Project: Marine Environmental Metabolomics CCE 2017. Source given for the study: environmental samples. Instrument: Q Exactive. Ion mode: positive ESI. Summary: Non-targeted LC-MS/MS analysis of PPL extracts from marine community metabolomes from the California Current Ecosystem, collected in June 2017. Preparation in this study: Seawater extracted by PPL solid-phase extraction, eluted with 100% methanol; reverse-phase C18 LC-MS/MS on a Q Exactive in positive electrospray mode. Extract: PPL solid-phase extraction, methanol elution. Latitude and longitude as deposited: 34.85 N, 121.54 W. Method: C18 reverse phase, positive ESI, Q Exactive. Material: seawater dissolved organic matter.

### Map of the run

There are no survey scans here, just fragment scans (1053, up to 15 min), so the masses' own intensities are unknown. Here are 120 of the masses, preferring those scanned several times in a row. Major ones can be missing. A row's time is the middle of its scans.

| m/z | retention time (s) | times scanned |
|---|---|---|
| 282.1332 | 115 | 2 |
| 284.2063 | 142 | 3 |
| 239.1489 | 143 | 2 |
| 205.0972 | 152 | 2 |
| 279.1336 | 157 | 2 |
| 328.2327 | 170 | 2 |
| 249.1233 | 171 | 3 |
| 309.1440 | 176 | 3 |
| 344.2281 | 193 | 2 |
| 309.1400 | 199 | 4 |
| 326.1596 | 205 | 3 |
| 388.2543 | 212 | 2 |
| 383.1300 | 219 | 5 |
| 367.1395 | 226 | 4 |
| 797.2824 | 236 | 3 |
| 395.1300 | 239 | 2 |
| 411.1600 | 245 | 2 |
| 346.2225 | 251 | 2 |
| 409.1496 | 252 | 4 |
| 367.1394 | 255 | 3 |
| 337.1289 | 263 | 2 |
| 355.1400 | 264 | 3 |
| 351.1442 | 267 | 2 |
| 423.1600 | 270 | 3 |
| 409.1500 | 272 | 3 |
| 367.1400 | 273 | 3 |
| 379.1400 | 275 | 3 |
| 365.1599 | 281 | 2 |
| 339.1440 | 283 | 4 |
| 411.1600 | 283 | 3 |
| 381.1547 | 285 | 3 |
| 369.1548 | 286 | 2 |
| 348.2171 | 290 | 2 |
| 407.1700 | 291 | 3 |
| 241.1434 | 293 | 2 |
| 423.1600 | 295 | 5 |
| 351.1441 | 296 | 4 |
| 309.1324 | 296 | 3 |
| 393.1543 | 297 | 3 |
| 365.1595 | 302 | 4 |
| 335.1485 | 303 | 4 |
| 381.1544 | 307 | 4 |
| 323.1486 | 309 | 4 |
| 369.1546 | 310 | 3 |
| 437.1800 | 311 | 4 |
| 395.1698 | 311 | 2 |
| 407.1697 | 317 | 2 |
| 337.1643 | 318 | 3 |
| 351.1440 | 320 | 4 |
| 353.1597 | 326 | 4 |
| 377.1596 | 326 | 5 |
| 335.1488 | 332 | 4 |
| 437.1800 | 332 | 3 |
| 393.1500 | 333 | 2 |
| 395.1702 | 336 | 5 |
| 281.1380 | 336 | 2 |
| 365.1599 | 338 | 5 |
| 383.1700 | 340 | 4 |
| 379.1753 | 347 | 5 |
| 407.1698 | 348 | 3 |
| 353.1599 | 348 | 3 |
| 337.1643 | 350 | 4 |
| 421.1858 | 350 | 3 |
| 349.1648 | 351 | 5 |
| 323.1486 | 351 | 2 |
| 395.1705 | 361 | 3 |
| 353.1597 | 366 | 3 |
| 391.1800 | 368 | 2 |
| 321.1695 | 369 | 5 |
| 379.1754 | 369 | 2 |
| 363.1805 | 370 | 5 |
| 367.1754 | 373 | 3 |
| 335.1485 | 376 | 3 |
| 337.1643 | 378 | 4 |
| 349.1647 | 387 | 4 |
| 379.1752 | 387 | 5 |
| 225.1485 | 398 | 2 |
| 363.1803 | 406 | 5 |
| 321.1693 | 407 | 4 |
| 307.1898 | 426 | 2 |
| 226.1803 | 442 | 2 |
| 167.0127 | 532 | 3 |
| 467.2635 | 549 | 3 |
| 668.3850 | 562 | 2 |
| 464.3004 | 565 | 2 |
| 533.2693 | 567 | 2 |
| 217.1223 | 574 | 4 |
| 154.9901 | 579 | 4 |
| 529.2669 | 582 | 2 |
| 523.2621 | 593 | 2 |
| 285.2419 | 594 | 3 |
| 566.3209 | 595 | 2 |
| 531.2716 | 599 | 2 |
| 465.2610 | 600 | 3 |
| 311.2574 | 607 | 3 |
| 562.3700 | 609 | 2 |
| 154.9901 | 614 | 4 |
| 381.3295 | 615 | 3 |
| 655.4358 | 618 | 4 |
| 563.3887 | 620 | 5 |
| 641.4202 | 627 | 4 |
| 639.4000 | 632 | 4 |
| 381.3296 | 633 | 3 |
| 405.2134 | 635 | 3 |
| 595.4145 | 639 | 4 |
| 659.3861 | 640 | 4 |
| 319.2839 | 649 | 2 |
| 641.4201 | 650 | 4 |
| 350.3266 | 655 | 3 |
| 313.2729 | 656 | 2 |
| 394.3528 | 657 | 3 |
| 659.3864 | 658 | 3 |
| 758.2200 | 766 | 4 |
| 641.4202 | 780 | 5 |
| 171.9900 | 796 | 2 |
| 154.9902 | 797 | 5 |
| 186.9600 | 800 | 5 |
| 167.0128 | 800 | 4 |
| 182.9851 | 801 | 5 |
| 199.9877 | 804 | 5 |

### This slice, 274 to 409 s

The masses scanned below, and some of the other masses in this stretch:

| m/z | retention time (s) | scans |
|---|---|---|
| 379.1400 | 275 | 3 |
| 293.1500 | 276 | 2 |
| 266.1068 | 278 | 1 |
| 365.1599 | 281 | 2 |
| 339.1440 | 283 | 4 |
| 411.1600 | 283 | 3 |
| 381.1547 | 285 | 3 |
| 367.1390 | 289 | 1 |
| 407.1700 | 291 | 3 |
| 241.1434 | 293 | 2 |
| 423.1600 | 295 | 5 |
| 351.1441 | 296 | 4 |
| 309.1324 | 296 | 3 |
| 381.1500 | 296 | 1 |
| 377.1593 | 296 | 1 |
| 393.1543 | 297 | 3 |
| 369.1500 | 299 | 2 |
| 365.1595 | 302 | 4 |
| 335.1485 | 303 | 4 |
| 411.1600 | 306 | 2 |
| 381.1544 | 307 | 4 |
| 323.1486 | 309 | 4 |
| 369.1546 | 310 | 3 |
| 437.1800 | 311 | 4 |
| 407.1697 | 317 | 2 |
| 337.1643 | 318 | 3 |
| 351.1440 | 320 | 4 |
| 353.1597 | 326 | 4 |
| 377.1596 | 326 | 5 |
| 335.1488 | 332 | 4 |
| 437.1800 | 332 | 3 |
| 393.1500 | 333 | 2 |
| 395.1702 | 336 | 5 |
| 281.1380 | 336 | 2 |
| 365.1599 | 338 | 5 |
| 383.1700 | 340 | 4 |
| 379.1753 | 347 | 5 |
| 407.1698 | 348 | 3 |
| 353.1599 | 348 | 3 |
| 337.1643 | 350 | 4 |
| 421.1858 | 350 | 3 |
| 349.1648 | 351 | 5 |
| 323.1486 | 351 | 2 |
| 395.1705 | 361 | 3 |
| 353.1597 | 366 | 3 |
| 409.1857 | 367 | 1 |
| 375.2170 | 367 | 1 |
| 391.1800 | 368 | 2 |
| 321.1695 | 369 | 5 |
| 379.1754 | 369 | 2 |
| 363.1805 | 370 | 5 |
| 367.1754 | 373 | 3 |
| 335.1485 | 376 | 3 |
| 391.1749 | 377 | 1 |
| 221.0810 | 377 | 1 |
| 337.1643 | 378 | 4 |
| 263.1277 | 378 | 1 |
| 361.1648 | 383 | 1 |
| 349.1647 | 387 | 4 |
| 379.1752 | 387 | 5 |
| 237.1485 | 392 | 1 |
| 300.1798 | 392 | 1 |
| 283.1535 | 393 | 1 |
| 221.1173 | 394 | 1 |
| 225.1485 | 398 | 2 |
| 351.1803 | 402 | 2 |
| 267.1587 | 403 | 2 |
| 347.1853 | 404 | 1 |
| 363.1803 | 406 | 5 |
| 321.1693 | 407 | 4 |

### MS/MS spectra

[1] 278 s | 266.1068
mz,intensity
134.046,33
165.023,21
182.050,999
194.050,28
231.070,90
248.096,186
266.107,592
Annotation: [M+H]+ of C11H15N5OS, probably CSc1nc(NCC=C(C)CO)c2[nH]cnc2n1. Confidence 0.80. Class: Imidazopyrimidines.
Peak formulas, by exact mass:
266.107 C11H16N5OS+ (precursor)
248.096 C11H14N5S+ (loss of H2O)
231.070 C11H11N4S+ (loss of H2O + NH3)
182.050 C6H8N5S+ from *Nc1nc(SC)nc2nc[nH]c12
Chance of each structure for C11H15N5OS [M+H]+:
CSc1nc(NCC=C(C)CO)c2[nH]cnc2n1, p=0.80
something else, p=0.20

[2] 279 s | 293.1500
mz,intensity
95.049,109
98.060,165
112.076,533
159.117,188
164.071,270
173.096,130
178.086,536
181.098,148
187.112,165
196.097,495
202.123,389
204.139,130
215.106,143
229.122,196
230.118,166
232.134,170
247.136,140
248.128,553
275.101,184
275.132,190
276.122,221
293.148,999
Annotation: Best ion formula, uncertain: C15H21N2O4+. A better scan would help confirm this. Confidence 0.82.
Peak formulas, by exact mass:
293.148 C15H21N2O4+ (precursor)
276.122 C15H18NO4+ (loss of NH3)
248.128 C14H18NO3+ (loss of CH3NO)
232.134 C14H18NO2+ (loss of CH3NO2)
230.118 C14H16NO2+ (loss of CH5NO2)
215.106 C14H15O2+ (loss of CH6N2O2)
204.139 C13H18NO+ (loss of C2H3NO3)
202.123 C13H16NO+ (loss of C2H5NO3)
196.097 C10H14NO3+ (loss of C5H7NO)
187.112 C13H15O+
181.098 C9H13N2O2+
178.086 C10H12NO2+
173.096 C12H13O+
164.071 C9H10NO2+
159.117 C12H15+
112.076 C6H10NO+
98.060 C5H8NO+
95.049 C6H7O+

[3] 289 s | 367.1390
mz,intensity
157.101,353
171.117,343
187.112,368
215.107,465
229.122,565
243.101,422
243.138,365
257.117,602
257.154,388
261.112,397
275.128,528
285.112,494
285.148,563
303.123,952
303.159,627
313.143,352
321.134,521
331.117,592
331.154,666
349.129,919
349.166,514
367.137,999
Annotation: Likely formula C18H22O8 ([M+H]+, ion C18H23O8+). Confidence 0.89.
Peak formulas, by exact mass:
367.137 C18H23O8+ (precursor)
349.129 C18H21O7+ (loss of H2O)
331.117 C18H19O6+ (loss of 2 H2O)
321.134 C17H21O6+ (loss of CH2O2)
303.123 C17H19O5+ (loss of CH2O2 + H2O)
285.112 C17H17O4+
275.128 C16H19O4+ (loss of C2H4O4)
261.112 C15H17O4+
257.117 C16H17O3+
243.138 C16H19O2+
243.101 C15H15O3+
229.122 C15H17O2+
215.107 C14H15O2+
187.112 C13H15O+
171.117 C13H15+
157.101 C12H13+

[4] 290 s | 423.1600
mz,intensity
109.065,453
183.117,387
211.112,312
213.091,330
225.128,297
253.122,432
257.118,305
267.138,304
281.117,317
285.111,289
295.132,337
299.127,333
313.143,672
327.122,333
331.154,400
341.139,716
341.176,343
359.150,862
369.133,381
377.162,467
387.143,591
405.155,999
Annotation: Reads as calcium adduct ion (CaC16H33NO7S+). A better scan would help confirm this. Confidence 0.80.

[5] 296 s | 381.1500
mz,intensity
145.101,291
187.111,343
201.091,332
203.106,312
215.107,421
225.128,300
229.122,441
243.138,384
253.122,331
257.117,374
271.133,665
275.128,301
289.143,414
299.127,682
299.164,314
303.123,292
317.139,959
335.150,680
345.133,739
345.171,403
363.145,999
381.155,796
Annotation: By mass alone: 145.101 C11H13+. Formula: undetermined. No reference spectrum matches.

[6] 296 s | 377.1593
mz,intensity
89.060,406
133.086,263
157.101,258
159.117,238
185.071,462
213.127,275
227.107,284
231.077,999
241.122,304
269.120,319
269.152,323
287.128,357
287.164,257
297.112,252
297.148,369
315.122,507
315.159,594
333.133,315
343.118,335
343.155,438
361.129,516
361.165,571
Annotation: The ion is C20H25O7+. A better scan would help confirm this. Confidence 0.96.
Peak formulas, by exact mass:
361.129 C19H21O7+ (loss of CH4)
343.118 C19H19O6+
333.133 C18H21O6+ (loss of C2H4O)
315.159 C19H23O4+ (loss of CH2O3)
315.122 C18H19O5+ (loss of C2H6O2)
297.148 C19H21O3+ (loss of CH4O4)
297.112 C18H17O4+
287.164 C18H23O3+ (loss of C2H2O4)
287.128 C17H19O4+ (loss of C3H6O3)
241.122 C16H17O2+
227.107 C15H15O2+
213.127 C15H17O+
159.117 C12H15+
157.101 C12H13+
133.086 C6H13O3+
89.060 C4H9O2+

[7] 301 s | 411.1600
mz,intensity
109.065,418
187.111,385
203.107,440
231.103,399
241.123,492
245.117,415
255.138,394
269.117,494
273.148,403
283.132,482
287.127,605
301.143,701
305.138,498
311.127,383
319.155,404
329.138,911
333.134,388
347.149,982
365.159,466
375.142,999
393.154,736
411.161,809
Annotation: Likely metal adduct ion. Confidence 0.66.

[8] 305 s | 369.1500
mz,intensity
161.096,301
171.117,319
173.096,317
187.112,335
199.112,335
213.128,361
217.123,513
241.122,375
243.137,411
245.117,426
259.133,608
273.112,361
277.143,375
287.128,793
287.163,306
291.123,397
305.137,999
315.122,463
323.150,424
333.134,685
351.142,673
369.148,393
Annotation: By mass alone: 171.117 C13H15+. Formula: undetermined. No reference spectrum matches.

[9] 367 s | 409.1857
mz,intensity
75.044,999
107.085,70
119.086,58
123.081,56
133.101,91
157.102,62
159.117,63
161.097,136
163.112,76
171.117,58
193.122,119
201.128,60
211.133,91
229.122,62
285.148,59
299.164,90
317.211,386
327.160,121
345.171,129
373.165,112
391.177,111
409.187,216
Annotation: Likely formula C21H28O8 ([M+H]+, ion C21H29O8+). Confidence 0.83.
Peak formulas, by exact mass:
409.187 C21H29O8+ (precursor)
391.177 C21H27O7+ (loss of H2O)
373.165 C21H25O6+ (loss of 2 H2O)
345.171 C20H25O5+ (loss of CH2O2 + H2O)
327.160 C20H23O4+
299.164 C19H23O3+
285.148 C18H21O3+
229.122 C15H17O2+
211.133 C12H19O3+
201.128 C14H17O+
193.122 C12H17O2+
171.117 C13H15+
163.112 C11H15O+
161.097 C11H13O+
159.117 C12H15+
157.102 C12H13+
133.101 C10H13+
123.081 C8H11O+
119.086 C9H11+
107.085 C8H11+
75.044 C3H7O2+

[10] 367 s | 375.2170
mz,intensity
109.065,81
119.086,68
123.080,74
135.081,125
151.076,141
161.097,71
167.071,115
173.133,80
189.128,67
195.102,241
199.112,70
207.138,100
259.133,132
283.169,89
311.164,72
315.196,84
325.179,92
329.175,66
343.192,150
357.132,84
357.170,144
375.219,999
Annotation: The ion is C22H31O5+. Confidence 1.00. Class: Prenol lipids.
Peak formulas, by exact mass:
375.219 C22H31O5+ (precursor)
343.192 C21H27O4+ (loss of CH4O)
329.175 C20H25O4+ (loss of C2H6O)
325.179 C21H25O3+
315.196 C20H27O3+ (loss of C2H4O2)
311.164 C20H23O3+
283.169 C19H23O2+ (loss of C3H8O3)
259.133 C16H19O3+
207.138 C13H19O2+
199.112 C14H15O+
195.102 C11H15O3+
189.128 C13H17O+
173.133 C13H17+
167.071 C9H11O3+
161.097 C11H13O+
151.076 C9H11O2+
135.081 C9H11O+
123.080 C8H11O+
119.086 C9H11+
109.065 C7H9O+
Chance of each structure:
COC1=CC(C)C2CC3OC(=O)CC4C(C)=C(OC)CC(C2(C)C1=O)C34C as [M+H]+, p=0.20
Nigakilactone B, COC1=CC(C)C2CC3OC(=O)CC4C(C)C(OC)C(O)C(C2(C)C1=O)C34C as [M+H-H2O]+, p=0.13
something else, p=0.67

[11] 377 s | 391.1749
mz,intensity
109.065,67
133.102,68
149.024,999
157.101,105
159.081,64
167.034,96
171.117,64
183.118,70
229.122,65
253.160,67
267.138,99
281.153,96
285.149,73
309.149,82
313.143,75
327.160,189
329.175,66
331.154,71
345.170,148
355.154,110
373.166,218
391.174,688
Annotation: Likely formula C21H26O7 ([M+H]+, ion C21H27O7+). Confidence 0.80.
Peak formulas, by exact mass:
391.174 C21H27O7+ (precursor)
373.166 C21H25O6+ (loss of H2O)
355.154 C21H23O5+ (loss of 2 H2O)
345.170 C20H25O5+ (loss of CH2O2)
331.154 C19H23O5+ (loss of C2H4O2)
329.175 C20H25O4+ (loss of CH2O3)
327.160 C20H23O4+ (loss of CH2O2 + H2O)
313.143 C19H21O4+ (loss of C2H6O3)
309.149 C20H21O3+
285.149 C18H21O3+
281.153 C19H21O2+
267.138 C18H19O2+
253.160 C18H21O+
229.122 C15H17O2+
183.118 C14H15+
171.117 C13H15+
167.034 C8H7O4+
159.081 C11H11O+
157.101 C12H13+
149.024 C8H5O3+
133.102 C10H13+
109.065 C7H9O+

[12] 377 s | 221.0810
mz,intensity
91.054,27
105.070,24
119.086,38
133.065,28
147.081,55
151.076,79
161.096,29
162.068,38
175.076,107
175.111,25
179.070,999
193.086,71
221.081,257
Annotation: The ion is C12H13O4+. Confidence 1.00.
Peak formulas, by exact mass:
221.081 C12H13O4+ (precursor)
193.086 C11H13O3+ (loss of CO)
179.070 C10H11O3+ (loss of C2H2O)
175.076 C11H11O2+ (loss of CH2O2)
151.076 C9H11O2+ (loss of C3H2O2)
147.081 C10H11O+ (loss of C2H2O3)

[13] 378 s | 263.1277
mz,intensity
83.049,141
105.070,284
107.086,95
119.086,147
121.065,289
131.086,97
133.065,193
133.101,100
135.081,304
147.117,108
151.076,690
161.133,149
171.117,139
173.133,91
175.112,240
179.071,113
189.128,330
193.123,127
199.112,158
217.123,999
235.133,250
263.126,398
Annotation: The ion is C15H19O4+. Confidence 1.00.
Peak formulas, by exact mass:
263.126 C15H19O4+ (precursor)
235.133 C14H19O3+ (loss of CO)
217.123 C14H17O2+ (loss of CH2O2)
199.112 C14H15O+ (loss of CH2O2 + H2O)
193.123 C12H17O2+ (loss of C3H2O2)
189.128 C13H17O+ (loss of C2H2O3)
179.071 C10H11O3+ (loss of C5H8O)
175.112 C12H15O+ (loss of C3H4O3)
173.133 C13H17+ (loss of C2H2O4)
171.117 C13H15+ (loss of C2H4O4)
161.133 C12H17+
151.076 C9H11O2+
147.117 C11H15+
135.081 C9H11O+
133.101 C10H13+
133.065 C9H9O+
131.086 C10H11+
121.065 C8H9O+
119.086 C9H11+
107.086 C8H11+
105.070 C8H9+
83.049 C5H7O+

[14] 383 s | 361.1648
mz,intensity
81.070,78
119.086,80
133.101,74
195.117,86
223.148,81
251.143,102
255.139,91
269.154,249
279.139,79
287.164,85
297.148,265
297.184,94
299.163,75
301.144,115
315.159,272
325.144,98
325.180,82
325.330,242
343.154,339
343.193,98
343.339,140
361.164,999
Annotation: The ion is C20H25O6+. Confidence 1.00.
Peak formulas, by exact mass:
361.164 C20H25O6+ (precursor)
343.154 C20H23O5+ (loss of H2O)
325.144 C20H21O4+ (loss of 2 H2O)
315.159 C19H23O4+ (loss of CH2O2)
301.144 C18H21O4+ (loss of C2H4O2)
297.148 C19H21O3+ (loss of CH2O2 + H2O)
287.164 C18H23O3+ (loss of C2H2O3)
279.139 C19H19O2+
269.154 C18H21O2+ (loss of C2H4O4)
255.139 C17H19O2+
251.143 C18H19O+
223.148 C17H19+
195.117 C15H15+
133.101 C10H13+
119.086 C9H11+
81.070 C6H9+

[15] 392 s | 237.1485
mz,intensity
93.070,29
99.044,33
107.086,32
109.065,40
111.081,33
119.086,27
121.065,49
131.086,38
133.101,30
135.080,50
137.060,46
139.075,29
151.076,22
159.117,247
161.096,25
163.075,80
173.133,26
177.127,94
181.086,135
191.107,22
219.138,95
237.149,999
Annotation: Likely formula C14H20O3 ([M+H]+, ion C14H21O3+). Confidence 0.90.
Peak formulas, by exact mass:
237.149 C14H21O3+ (precursor)
219.138 C14H19O2+ (loss of H2O)
191.107 C12H15O2+ (loss of C2H6O)
181.086 C10H13O3+ (loss of C4H8)
177.127 C12H17O+ (loss of C2H4O2)
173.133 C13H17+ (loss of CH2O2 + H2O)
163.075 C10H11O2+ (loss of C4H10O)
161.096 C11H13O+ (loss of C3H8O2)
159.117 C12H15+ (loss of C2H6O3)
151.076 C9H11O2+ (loss of C5H10O)
139.075 C8H11O2+ (loss of C6H10O)
137.060 C8H9O2+
135.080 C9H11O+
133.101 C10H13+
131.086 C10H11+
121.065 C8H9O+
119.086 C9H11+
111.081 C7H11O+
109.065 C7H9O+
107.086 C8H11+
99.044 C5H7O2+
93.070 C7H9+

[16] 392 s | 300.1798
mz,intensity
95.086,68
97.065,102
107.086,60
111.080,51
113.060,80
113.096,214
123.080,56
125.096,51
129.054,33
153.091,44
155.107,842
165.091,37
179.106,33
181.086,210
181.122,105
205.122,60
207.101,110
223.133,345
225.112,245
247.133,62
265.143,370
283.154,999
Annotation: Likely formula C15H22O5 ([M+NH4]+, ion C15H26NO5+). Confidence 0.99.
Peak formulas, by exact mass:
283.154 C15H23O5+ (loss of NH3)
265.143 C15H21O4+ (loss of H2O + NH3)
247.133 C15H19O3+ (loss of 2 H2O + NH3)
225.112 C12H17O4+ (loss of C3H9NO)
223.133 C13H19O3+ (loss of C2H7NO2)
207.101 C12H15O3+
205.122 C13H17O2+
181.122 C11H17O2+
181.086 C10H13O3+
155.107 C9H15O2+
153.091 C9H13O2+
125.096 C8H13O+
123.080 C8H11O+
113.096 C7H13O+
113.060 C6H9O2+
111.080 C7H11O+
107.086 C8H11+
97.065 C6H9O+
95.086 C7H11+

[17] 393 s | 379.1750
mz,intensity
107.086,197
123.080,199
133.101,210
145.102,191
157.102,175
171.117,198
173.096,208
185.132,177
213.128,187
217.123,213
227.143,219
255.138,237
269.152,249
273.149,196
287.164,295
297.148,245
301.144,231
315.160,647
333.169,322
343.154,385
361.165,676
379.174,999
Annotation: Likely formula C20H26O7 ([M+H]+, ion C20H27O7+). Confidence 0.91.
Peak formulas, by exact mass:
379.174 C20H27O7+ (precursor)
361.165 C20H25O6+ (loss of H2O)
343.154 C20H23O5+ (loss of 2 H2O)
333.169 C19H25O5+ (loss of CH2O2)
315.160 C19H23O4+ (loss of CH2O2 + H2O)
301.144 C18H21O4+ (loss of C2H6O3)
297.148 C19H21O3+
287.164 C18H23O3+ (loss of C2H4O4)
273.149 C17H21O3+
255.138 C17H19O2+
227.143 C16H19O+
217.123 C14H17O2+
213.128 C15H17O+
185.132 C14H17+
173.096 C12H13O+
171.117 C13H15+
157.102 C12H13+
145.102 C11H13+
133.101 C10H13+
123.080 C8H11O+
107.086 C8H11+

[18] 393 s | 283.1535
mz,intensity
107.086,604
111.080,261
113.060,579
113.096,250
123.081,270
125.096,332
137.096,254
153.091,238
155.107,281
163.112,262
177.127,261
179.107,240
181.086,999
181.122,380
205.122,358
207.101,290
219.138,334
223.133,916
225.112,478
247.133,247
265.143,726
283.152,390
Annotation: Elutes with scan 16, and together they fit one molecule, C15H22O5, as [M+NH4]+ there and [M+H]+ here. That would make the ion C15H23O5+.
Peak formulas, by exact mass:
283.152 C15H23O5+ (precursor)
265.143 C15H21O4+ (loss of H2O)
247.133 C15H19O3+ (loss of 2 H2O)
225.112 C12H17O4+ (loss of C3H6O)
223.133 C13H19O3+ (loss of C2H4O2)
219.138 C14H19O2+ (loss of CH2O2 + H2O)
207.101 C12H15O3+ (loss of C3H8O2)
205.122 C13H17O2+ (loss of C2H6O3)
181.122 C11H17O2+
181.086 C10H13O3+
179.107 C11H15O2+
177.127 C12H17O+
163.112 C11H15O+
155.107 C9H15O2+
153.091 C9H13O2+
137.096 C9H13O+
125.096 C8H13O+
123.081 C8H11O+
113.096 C7H13O+
113.060 C6H9O2+
111.080 C7H11O+
107.086 C8H11+

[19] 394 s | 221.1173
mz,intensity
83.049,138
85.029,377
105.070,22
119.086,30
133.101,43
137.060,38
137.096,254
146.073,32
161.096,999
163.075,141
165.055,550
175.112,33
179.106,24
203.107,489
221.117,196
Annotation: The ion is C13H17O3+. Confidence 1.00.
Peak formulas, by exact mass:
221.117 C13H17O3+ (precursor)
203.107 C13H15O2+ (loss of H2O)
165.055 C9H9O3+ (loss of C4H8)
163.075 C10H11O2+ (loss of C3H6O)
161.096 C11H13O+ (loss of C2H4O2)
137.096 C9H13O+ (loss of C4H4O2)
133.101 C10H13+ (loss of C3H4O3)
85.029 C4H5O2+
83.049 C5H7O+

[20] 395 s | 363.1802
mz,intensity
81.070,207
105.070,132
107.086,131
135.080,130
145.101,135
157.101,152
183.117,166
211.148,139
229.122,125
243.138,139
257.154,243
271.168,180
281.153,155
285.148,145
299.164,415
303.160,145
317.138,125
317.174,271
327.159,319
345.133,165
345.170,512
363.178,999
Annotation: Likely formula C20H26O6 ([M+H]+, ion C20H27O6+). Confidence 0.90.
Peak formulas, by exact mass:
363.178 C20H27O6+ (precursor)
345.170 C20H25O5+ (loss of H2O)
327.159 C20H23O4+ (loss of 2 H2O)
317.174 C19H25O4+ (loss of CH2O2)
317.138 C18H21O5+ (loss of C2H6O)
303.160 C18H23O4+ (loss of C2H4O2)
299.164 C19H23O3+ (loss of CH2O2 + H2O)
285.148 C18H21O3+ (loss of C2H6O3)
257.154 C17H21O2+
243.138 C16H19O2+
229.122 C15H17O2+
211.148 C16H19+
183.117 C14H15+
157.101 C12H13+
145.101 C11H13+
135.080 C9H11O+
107.086 C8H11+
105.070 C8H9+
81.070 C6H9+

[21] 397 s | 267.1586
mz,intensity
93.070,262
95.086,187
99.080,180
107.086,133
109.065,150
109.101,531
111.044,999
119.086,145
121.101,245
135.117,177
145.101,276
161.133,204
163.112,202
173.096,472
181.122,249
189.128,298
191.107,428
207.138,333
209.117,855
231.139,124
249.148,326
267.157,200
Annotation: The ion is C15H23O4+. Confidence 1.00.
Peak formulas, by exact mass:
267.157 C15H23O4+ (precursor)
249.148 C15H21O3+ (loss of H2O)
231.139 C15H19O2+ (loss of 2 H2O)
209.117 C12H17O3+ (loss of C3H6O)
207.138 C13H19O2+ (loss of C2H4O2)
191.107 C12H15O2+ (loss of C3H8O2)
189.128 C13H17O+ (loss of C2H6O3)
181.122 C11H17O2+ (loss of C4H6O2)
173.096 C12H13O+
163.112 C11H15O+
161.133 C12H17+
145.101 C11H13+
135.117 C10H15+
121.101 C9H13+
119.086 C9H11+
111.044 C6H7O2+
109.101 C8H13+
109.065 C7H9O+
107.086 C8H11+
99.080 C6H11O+
95.086 C7H11+
93.070 C7H9+

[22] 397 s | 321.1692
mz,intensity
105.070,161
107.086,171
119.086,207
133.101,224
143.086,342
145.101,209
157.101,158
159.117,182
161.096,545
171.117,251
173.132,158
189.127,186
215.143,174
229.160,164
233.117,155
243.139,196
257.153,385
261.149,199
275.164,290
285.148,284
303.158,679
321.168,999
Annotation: Likely formula C18H24O5 ([M+H]+, ion C18H25O5+). Confidence 0.87.
Peak formulas, by exact mass:
321.168 C18H25O5+ (precursor)
303.158 C18H23O4+ (loss of H2O)
285.148 C18H21O3+ (loss of 2 H2O)
275.164 C17H23O3+ (loss of CH2O2)
261.149 C16H21O3+ (loss of C2H4O2)
257.153 C17H21O2+ (loss of CH2O2 + H2O)
243.139 C16H19O2+ (loss of C2H6O3)
233.117 C14H17O3+ (loss of C4H8O2)
215.143 C15H19O+
189.127 C13H17O+
173.132 C13H17+
171.117 C13H15+
161.096 C11H13O+
159.117 C12H15+
157.101 C12H13+
145.101 C11H13+
143.086 C11H11+
133.101 C10H13+
119.086 C9H11+
107.086 C8H11+
105.070 C8H9+

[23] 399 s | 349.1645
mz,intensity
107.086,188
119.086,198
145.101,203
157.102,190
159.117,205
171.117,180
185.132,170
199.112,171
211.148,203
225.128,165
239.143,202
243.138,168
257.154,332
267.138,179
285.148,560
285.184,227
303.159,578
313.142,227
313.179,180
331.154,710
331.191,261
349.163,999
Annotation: Likely formula C19H24O6 ([M+H]+, ion C19H25O6+). Confidence 0.88.
Peak formulas, by exact mass:
349.163 C19H25O6+ (precursor)
331.154 C19H23O5+ (loss of H2O)
303.159 C18H23O4+ (loss of CH2O2)
285.148 C18H21O3+ (loss of CH2O2 + H2O)
267.138 C18H19O2+
257.154 C17H21O2+ (loss of C2H4O4)
243.138 C16H19O2+
239.143 C17H19O+
225.128 C16H17O+
211.148 C16H19+
199.112 C14H15O+
185.132 C14H17+
171.117 C13H15+
159.117 C12H15+
157.102 C12H13+
145.101 C11H13+
119.086 C9H11+
107.086 C8H11+

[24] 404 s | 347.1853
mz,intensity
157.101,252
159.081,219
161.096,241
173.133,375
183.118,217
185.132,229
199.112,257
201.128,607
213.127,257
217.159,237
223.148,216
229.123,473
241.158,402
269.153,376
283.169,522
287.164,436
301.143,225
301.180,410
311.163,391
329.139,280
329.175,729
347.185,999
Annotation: The ion is C20H27O5+. Confidence 1.00.
Peak formulas, by exact mass:
347.185 C20H27O5+ (precursor)
329.175 C20H25O4+ (loss of H2O)
301.180 C19H25O3+ (loss of CH2O2)
301.143 C18H21O4+ (loss of C2H6O)
287.164 C18H23O3+ (loss of C2H4O2)
283.169 C19H23O2+ (loss of CH2O2 + H2O)
269.153 C18H21O2+ (loss of C2H6O3)
241.158 C17H21O+
229.123 C15H17O2+
223.148 C17H19+
217.159 C15H21O+
213.127 C15H17O+
201.128 C14H17O+
199.112 C14H15O+
185.132 C14H17+
183.118 C14H15+
173.133 C13H17+
161.096 C11H13O+
159.081 C11H11O+
157.101 C12H13+

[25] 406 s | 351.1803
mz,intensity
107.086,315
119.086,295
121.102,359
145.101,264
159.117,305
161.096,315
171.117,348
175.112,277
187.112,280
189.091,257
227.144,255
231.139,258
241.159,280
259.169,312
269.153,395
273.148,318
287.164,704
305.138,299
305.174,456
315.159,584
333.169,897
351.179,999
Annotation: Likely formula C19H26O6 ([M+H]+, ion C19H27O6+). Confidence 0.92.
Peak formulas, by exact mass:
351.179 C19H27O6+ (precursor)
333.169 C19H25O5+ (loss of H2O)
315.159 C19H23O4+ (loss of 2 H2O)
305.174 C18H25O4+ (loss of CH2O2)
305.138 C17H21O5+ (loss of C2H6O)
287.164 C18H23O3+ (loss of CH2O2 + H2O)
273.148 C17H21O3+ (loss of C2H6O3)
269.153 C18H21O2+
259.169 C17H23O2+ (loss of C2H4O4)
241.159 C17H21O+
231.139 C15H19O2+
227.144 C16H19O+
189.091 C12H13O2+
187.112 C13H15O+
175.112 C12H15O+
171.117 C13H15+
161.096 C11H13O+
159.117 C12H15+
145.101 C11H13+
121.102 C9H13+
119.086 C9H11+
107.086 C8H11+

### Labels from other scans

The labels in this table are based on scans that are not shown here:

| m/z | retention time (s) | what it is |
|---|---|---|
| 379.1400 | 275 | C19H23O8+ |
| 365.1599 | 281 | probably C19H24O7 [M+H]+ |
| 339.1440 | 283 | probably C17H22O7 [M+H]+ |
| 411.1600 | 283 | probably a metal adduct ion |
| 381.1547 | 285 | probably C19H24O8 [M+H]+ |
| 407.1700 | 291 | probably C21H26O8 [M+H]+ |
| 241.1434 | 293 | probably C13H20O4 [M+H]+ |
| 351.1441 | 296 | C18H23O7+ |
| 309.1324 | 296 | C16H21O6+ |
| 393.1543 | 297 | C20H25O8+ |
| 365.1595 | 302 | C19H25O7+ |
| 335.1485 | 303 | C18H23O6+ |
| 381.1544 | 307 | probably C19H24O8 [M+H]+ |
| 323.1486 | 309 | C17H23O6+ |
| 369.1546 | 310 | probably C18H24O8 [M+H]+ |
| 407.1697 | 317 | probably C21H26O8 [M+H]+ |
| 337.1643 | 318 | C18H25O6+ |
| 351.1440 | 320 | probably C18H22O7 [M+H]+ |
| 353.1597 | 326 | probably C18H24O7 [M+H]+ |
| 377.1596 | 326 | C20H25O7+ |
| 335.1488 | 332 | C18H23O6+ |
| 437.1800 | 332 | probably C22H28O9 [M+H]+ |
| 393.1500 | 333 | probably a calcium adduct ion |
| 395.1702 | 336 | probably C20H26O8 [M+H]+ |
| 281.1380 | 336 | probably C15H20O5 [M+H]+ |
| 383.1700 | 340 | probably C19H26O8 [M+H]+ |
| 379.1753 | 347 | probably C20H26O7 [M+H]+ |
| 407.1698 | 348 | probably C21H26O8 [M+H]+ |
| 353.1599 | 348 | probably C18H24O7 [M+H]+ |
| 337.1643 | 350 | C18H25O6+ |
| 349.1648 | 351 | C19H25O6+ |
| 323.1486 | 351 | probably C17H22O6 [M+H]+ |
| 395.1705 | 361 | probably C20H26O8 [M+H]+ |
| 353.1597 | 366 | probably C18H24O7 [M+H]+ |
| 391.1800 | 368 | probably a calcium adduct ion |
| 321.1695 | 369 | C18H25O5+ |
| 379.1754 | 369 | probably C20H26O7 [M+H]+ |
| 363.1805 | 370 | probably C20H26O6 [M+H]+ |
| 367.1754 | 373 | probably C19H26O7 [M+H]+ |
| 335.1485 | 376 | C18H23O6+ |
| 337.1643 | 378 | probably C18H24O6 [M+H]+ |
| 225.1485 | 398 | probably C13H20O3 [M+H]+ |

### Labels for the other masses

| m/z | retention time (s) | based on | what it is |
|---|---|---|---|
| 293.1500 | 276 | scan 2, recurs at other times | tentatively C15H21N2O4+ (perhaps background, or a peak's tail) |
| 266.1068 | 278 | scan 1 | likely CSc1nc(NCC=C(C)CO)c2[nH]cnc2n1, C11H15N5OS [M+H]+ |
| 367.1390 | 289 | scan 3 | probably C18H22O8 [M+H]+ |
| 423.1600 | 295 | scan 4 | probably a calcium adduct ion |
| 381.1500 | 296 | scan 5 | unknown |
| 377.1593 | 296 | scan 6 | probably C20H25O7+ |
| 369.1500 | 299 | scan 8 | unknown |
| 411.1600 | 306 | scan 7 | probably a metal adduct ion |
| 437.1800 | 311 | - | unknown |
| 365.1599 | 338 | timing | probably [M+H-H2O]+ of the molecule that gives 383.1700 (C19H26O8) |
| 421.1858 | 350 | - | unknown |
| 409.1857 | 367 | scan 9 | probably C21H28O8 [M+H]+ |
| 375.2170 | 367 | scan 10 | C22H31O5+ |
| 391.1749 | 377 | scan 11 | probably C21H26O7 [M+H]+ |
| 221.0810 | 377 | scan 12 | C12H13O4+ |
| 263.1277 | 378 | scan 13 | C15H19O4+ |
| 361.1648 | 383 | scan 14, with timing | probably [M+H-H2O]+ of the molecule that gives 379.1752 (C20H26O7) |
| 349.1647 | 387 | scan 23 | probably C19H24O6 [M+H]+ |
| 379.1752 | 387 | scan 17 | probably C20H26O7 [M+H]+ |
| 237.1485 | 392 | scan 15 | probably C14H20O3 [M+H]+ |
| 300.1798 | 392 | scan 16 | probably C15H22O5 [M+NH4]+ |
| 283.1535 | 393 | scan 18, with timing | probably [M+H]+ of the molecule that gives 300.1798 (C15H22O5) |
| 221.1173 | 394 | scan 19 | C13H17O3+ |
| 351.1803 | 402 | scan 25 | probably C19H26O6 [M+H]+ |
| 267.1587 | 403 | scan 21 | C15H23O4+ |
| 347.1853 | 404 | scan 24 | C20H27O5+ |
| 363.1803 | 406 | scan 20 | probably C20H26O6 [M+H]+ |
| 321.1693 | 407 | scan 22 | probably C18H24O5 [M+H]+ |

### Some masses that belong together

- At 340 s, 2 masses probably come from one molecule, C19H26O8: 383.1700 [M+H]+ and 365.1599 [M+H-H2O]+.
- At 387 s, 2 masses probably come from one molecule, C20H26O7: 379.1752 [M+H]+ and 361.1648 [M+H-H2O]+.
- At 392 s, 2 masses probably come from one molecule, C15H22O5: 300.1798 [M+NH4]+ and 283.1535 [M+H]+.